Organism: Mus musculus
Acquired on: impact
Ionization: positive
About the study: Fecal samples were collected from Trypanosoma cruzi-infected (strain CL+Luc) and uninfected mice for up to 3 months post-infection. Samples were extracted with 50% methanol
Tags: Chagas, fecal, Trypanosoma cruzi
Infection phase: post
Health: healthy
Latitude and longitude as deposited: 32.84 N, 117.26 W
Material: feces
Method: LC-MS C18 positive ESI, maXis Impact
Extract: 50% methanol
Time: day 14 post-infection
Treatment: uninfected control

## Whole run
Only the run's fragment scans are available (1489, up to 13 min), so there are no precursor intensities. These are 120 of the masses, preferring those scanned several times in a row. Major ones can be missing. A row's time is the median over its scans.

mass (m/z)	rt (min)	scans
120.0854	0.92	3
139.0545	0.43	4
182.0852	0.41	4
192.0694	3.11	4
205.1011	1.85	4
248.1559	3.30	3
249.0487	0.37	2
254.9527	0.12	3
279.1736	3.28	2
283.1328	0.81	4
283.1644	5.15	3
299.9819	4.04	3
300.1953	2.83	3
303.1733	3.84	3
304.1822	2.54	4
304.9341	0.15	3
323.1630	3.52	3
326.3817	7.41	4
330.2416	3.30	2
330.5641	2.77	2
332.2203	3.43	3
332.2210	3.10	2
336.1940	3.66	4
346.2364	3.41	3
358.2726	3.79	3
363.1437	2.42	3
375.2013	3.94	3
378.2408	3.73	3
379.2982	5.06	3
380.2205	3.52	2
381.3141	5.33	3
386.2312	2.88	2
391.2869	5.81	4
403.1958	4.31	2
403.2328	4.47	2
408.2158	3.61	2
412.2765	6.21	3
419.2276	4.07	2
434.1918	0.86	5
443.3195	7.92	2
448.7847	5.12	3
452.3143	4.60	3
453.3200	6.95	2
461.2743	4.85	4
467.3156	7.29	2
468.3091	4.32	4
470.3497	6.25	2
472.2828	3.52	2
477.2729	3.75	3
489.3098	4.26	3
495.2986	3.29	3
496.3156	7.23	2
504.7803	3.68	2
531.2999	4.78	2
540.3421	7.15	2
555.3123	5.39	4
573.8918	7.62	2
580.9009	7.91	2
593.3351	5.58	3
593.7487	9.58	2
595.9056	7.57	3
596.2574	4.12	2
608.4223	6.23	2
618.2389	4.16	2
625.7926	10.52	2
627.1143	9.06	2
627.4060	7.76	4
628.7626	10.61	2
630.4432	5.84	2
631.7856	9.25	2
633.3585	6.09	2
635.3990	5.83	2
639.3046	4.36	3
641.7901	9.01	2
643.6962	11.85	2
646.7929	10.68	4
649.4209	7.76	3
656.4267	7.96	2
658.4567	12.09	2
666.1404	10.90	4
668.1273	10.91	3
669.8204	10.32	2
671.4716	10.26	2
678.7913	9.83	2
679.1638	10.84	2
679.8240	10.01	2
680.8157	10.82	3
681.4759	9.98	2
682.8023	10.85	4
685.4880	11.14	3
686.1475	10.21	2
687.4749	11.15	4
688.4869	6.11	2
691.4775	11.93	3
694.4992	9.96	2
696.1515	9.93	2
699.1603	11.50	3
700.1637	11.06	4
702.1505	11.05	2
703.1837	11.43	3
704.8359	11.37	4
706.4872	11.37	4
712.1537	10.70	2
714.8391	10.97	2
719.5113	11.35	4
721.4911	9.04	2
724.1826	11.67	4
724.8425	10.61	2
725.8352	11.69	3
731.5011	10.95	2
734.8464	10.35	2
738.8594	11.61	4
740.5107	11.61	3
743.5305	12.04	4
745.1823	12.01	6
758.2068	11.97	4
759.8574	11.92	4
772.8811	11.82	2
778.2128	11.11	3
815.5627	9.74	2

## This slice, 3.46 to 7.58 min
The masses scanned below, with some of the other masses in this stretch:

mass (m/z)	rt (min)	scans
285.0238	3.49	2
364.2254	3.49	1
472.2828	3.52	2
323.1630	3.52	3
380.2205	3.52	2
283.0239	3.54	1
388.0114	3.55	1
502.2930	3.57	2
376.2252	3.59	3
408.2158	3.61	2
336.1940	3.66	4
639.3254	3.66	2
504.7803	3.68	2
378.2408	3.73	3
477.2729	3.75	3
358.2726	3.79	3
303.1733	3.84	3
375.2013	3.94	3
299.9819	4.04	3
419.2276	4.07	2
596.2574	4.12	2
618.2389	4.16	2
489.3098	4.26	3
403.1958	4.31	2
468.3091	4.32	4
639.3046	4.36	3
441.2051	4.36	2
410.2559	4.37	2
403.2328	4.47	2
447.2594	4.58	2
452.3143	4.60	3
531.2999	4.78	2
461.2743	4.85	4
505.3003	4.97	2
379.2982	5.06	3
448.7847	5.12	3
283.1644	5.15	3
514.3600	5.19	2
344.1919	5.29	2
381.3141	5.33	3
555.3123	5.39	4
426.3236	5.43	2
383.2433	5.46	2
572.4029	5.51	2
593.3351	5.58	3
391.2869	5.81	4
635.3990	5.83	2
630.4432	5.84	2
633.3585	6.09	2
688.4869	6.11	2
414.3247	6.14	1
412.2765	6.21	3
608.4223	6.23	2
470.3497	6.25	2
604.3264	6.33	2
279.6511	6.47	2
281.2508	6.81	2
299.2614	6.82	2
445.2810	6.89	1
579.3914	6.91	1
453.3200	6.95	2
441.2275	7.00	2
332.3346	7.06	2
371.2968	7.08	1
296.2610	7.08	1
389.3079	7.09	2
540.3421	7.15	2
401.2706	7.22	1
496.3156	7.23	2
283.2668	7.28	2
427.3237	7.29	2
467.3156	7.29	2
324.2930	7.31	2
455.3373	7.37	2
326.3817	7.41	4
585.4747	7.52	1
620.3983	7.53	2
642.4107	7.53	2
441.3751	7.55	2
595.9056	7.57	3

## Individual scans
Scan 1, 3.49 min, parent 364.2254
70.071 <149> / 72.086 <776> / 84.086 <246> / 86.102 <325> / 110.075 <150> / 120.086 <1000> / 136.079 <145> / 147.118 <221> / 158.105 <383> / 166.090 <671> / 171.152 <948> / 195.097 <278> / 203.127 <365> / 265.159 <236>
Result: Tentative composition C19H30N3O4+. Some main peaks are unassigned, so the spectrum may be mixed.

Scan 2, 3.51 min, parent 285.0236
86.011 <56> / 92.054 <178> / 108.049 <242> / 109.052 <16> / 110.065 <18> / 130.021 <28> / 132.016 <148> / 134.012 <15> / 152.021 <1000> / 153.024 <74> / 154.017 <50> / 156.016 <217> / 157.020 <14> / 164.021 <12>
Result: Tentative composition C10H10ClN4O2S+. Some main peaks are unassigned, so the spectrum may be mixed.

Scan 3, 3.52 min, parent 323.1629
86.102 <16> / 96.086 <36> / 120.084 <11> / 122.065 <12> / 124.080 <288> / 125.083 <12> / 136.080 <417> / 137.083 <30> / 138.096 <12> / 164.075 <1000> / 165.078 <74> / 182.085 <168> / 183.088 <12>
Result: Composition C16H23N2O5+; not identified further. This scan alone may not settle the call. Some main peaks are unassigned, so the spectrum may be mixed.

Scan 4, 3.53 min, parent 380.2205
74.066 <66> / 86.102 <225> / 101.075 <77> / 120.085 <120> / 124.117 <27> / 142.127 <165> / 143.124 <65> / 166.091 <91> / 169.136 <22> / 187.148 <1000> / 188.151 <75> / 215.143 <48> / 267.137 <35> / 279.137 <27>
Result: Composition C19H30N3O5+; not identified further. This scan alone may not settle the call.

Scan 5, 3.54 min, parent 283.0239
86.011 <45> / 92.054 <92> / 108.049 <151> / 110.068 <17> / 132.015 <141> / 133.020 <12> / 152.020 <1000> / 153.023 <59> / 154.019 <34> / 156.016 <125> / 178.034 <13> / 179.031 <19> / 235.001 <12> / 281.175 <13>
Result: Formula candidates: C7H11N2O8S+ 0.13.

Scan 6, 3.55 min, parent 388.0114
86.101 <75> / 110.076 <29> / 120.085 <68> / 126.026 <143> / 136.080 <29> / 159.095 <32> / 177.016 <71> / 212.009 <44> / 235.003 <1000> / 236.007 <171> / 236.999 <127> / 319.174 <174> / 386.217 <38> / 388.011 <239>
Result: Formula candidates: C15H16BrN3NaOS+ 0.11.

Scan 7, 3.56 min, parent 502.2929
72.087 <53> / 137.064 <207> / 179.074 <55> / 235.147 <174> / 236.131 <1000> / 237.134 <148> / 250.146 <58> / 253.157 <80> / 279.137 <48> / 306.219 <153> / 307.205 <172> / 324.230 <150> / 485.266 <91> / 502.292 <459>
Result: Tentative composition C27H40N3O6+. Confidence 0.60.
Candidates for C27H39N3O6 [M+H]+, with the chance of each:
  COc1cc(CCC(=O)NCCCN(CCCCN)C(=O)CCc2ccc(O)c(OC)c2)ccc1O (in silico) 9%
  COc1cc(CCC(=O)NCCCCNCCCNC(=O)CCc2ccc(O)c(OC)c2)ccc1O (in silico) 4%
  none of these 87%

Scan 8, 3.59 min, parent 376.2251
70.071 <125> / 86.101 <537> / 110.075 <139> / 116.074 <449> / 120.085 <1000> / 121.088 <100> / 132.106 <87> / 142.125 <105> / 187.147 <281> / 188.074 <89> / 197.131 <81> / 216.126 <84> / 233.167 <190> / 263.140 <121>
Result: Composition C20H30N3O4+; not identified further. Some main peaks are unassigned, so the spectrum may be mixed.

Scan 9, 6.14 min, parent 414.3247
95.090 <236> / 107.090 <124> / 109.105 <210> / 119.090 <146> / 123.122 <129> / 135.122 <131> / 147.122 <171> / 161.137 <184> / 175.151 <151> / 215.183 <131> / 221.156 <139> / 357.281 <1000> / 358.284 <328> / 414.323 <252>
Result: Tentative composition C23H44NO5+. The call may need more than this one scan. Some main peaks are unassigned, so the spectrum may be mixed.

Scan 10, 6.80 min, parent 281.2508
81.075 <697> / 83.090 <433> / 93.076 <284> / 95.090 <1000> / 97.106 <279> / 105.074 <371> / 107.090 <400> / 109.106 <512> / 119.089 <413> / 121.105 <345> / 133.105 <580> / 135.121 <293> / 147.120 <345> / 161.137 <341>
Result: Composition C18H33O2+; not identified further. Some main peaks are unassigned, so the spectrum may be mixed.

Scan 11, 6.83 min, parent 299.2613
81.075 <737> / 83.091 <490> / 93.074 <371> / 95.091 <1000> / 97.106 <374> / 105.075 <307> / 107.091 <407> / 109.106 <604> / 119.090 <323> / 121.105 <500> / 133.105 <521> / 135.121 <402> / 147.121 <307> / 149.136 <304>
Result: Composition C18H35O3+; not identified further. This scan alone may not settle the call. Some main peaks are unassigned, so the spectrum may be mixed.

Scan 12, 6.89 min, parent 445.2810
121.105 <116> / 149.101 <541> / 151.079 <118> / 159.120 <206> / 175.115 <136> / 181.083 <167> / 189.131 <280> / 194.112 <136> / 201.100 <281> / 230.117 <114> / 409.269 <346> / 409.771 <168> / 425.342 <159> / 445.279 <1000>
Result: Unassigned.

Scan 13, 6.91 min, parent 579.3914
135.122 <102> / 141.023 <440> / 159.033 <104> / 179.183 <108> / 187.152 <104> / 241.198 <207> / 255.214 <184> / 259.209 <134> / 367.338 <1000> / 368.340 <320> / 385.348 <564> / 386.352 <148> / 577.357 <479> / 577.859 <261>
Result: Tentative composition C33H55O8+. The call may need more than this one scan.

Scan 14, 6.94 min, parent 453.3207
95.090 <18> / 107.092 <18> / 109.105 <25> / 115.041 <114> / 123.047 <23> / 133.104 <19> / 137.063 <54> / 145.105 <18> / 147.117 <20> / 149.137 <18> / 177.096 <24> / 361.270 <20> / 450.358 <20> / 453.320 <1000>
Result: No annotation.

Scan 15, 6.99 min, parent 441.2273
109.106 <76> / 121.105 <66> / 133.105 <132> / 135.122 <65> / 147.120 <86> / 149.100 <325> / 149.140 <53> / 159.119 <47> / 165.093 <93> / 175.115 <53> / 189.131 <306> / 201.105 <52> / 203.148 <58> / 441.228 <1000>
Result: Composition C24H34NaO6+; not identified further. This scan alone may not settle the call.

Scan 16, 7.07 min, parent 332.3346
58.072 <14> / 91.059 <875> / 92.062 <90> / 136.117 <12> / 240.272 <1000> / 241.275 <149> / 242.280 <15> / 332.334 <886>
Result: Composition C23H42N+; not identified further. This scan alone may not settle the call.

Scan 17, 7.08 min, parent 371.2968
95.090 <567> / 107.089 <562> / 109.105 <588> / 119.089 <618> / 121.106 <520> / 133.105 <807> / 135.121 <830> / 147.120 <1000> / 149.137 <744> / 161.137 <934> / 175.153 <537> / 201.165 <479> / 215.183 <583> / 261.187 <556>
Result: Tentative composition C25H39O2+. This scan alone may not settle the call. Some main peaks are unassigned, so the spectrum may be mixed.

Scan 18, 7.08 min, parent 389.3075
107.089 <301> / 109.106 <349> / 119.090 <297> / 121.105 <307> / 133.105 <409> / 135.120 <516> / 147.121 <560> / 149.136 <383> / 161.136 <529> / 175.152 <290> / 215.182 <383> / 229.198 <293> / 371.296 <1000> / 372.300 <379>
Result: Composition C25H41O3+; not identified further. This scan alone may not settle the call. Some main peaks are unassigned, so the spectrum may be mixed.

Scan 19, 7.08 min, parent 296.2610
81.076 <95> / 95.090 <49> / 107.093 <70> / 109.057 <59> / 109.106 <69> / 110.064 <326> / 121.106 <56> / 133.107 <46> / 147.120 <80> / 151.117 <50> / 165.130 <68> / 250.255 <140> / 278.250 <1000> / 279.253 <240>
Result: Tentative composition C18H34NO2+. Confidence 0.78.

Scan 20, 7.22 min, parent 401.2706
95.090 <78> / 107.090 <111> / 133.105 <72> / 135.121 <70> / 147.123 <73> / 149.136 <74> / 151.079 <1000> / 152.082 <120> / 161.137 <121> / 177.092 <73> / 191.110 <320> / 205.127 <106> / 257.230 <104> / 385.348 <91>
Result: Tentative composition C25H37O4+. Some main peaks are unassigned, so the spectrum may be mixed.

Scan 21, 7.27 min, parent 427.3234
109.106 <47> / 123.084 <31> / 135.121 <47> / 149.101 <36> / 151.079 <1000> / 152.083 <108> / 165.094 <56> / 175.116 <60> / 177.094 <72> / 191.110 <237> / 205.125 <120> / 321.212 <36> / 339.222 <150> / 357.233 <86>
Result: Tentative composition C28H43O3+. Some main peaks are unassigned, so the spectrum may be mixed.

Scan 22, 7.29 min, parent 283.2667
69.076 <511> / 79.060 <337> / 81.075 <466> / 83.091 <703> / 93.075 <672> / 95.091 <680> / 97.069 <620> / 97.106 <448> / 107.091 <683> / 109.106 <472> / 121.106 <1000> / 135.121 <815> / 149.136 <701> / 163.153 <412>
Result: No annotation.

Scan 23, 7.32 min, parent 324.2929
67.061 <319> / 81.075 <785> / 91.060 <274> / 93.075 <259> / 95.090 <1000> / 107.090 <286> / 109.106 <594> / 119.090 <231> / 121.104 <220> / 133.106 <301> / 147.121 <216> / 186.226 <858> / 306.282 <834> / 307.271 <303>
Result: Tentative composition C20H38NO2+. This scan alone may not settle the call. Some main peaks are unassigned, so the spectrum may be mixed.

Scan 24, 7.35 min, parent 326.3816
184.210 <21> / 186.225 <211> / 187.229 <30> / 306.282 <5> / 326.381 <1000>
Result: Composition C22H48N+; not identified further. This scan alone may not settle the call.

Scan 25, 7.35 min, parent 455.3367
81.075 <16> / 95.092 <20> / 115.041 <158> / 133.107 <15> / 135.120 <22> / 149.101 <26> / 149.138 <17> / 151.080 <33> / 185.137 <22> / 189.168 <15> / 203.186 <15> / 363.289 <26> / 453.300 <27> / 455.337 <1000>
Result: Tentative composition C24H48NaO6+. Confidence 0.79. Likely class: Fatty Acyls.
Candidates for C24H48O6 [M+Na]+, with the chance of each:
  3-(2,3-Dihydroxypropoxy)-2-hydroxypropyl stearate, CCCCCCCCCCCCCCCCCC(=O)OCC(O)COCC(O)CO 8%
  none of these 92%

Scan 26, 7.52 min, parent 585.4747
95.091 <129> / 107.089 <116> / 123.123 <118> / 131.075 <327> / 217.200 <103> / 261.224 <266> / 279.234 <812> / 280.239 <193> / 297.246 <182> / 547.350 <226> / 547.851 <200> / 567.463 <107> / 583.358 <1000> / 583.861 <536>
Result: Tentative composition C34H65O7+. This scan alone may not settle the call. Some main peaks are unassigned, so the spectrum may be mixed.

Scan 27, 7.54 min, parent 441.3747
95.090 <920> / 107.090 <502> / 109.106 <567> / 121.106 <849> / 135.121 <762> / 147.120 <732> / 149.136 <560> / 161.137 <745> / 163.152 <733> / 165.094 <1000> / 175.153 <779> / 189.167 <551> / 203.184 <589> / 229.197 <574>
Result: Composition C30H49O2+; not identified further. This scan alone may not settle the call. Some main peaks are unassigned, so the spectrum may be mixed.

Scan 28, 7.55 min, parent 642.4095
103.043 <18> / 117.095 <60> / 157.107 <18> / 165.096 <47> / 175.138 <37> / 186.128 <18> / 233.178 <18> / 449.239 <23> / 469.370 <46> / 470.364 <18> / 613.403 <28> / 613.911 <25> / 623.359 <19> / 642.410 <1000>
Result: No annotation.

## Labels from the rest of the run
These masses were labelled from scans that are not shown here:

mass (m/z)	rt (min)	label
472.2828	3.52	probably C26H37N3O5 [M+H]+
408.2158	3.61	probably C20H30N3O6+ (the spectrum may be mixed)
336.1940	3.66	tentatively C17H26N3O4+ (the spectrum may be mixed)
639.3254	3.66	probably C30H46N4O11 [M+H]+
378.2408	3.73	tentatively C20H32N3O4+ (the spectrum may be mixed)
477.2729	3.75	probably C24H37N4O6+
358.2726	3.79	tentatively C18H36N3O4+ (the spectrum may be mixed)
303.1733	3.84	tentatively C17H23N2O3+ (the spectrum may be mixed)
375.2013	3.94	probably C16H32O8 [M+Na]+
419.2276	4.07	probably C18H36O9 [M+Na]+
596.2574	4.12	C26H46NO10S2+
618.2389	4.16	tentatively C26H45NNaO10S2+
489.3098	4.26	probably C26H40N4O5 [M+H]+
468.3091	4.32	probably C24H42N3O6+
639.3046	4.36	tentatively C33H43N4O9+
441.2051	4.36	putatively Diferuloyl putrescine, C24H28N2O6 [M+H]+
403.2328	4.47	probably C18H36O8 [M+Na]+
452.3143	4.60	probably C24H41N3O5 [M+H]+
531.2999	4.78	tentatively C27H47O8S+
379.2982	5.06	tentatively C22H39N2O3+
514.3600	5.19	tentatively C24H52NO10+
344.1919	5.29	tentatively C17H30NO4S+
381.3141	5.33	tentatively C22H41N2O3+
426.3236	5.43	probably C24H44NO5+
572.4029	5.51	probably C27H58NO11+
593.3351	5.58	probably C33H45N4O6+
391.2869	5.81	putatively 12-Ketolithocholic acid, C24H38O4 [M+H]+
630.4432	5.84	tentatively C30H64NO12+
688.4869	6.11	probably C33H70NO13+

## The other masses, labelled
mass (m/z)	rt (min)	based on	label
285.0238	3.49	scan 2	tentatively C10H10ClN4O2S+ (the spectrum may be mixed)
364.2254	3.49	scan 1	tentatively C19H30N3O4+ (the spectrum may be mixed)
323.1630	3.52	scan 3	probably C16H23N2O5+ (the spectrum may be mixed)
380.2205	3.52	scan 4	probably C19H30N3O5+
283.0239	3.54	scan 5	unassigned
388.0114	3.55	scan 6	unassigned
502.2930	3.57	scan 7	tentatively C27H40N3O6+
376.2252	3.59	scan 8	probably C20H30N3O4+ (the spectrum may be mixed)
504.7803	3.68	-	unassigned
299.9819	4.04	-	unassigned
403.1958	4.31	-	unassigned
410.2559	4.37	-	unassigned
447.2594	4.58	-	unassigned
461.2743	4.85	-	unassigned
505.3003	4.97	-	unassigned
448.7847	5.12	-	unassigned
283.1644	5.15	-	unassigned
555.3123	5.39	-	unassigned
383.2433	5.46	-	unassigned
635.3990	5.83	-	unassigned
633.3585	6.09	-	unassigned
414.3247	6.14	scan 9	tentatively C23H44NO5+ (the spectrum may be mixed)
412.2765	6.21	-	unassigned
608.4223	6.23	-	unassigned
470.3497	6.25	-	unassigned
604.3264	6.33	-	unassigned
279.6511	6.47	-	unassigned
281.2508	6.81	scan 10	probably C18H33O2+ (the spectrum may be mixed)
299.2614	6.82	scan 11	probably C18H35O3+ (the spectrum may be mixed)
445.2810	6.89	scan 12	unassigned
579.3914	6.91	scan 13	tentatively C33H55O8+
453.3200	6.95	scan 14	unassigned
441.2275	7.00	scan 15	probably C24H34NaO6+
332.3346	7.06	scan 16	probably C23H42N+
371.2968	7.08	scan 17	tentatively C25H39O2+ (the spectrum may be mixed)
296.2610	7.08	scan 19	tentatively C18H34NO2+
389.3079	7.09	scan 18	probably C25H41O3+ (the spectrum may be mixed)
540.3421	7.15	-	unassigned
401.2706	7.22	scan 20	tentatively C25H37O4+ (the spectrum may be mixed)
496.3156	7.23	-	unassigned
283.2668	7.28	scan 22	unassigned
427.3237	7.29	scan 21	tentatively C28H43O3+ (the spectrum may be mixed)
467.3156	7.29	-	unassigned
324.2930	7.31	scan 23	tentatively C20H38NO2+ (the spectrum may be mixed)
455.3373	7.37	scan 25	tentatively C24H48NaO6+
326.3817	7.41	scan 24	probably C22H48N+
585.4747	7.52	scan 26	tentatively C34H65O7+ (the spectrum may be mixed)
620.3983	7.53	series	probably an ethoxylated polymer, one of a series with steps of C2H4O
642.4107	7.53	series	probably an ethoxylated polymer, one of a series with steps of C2H4O
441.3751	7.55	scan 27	probably C30H49O2+ (the spectrum may be mixed)
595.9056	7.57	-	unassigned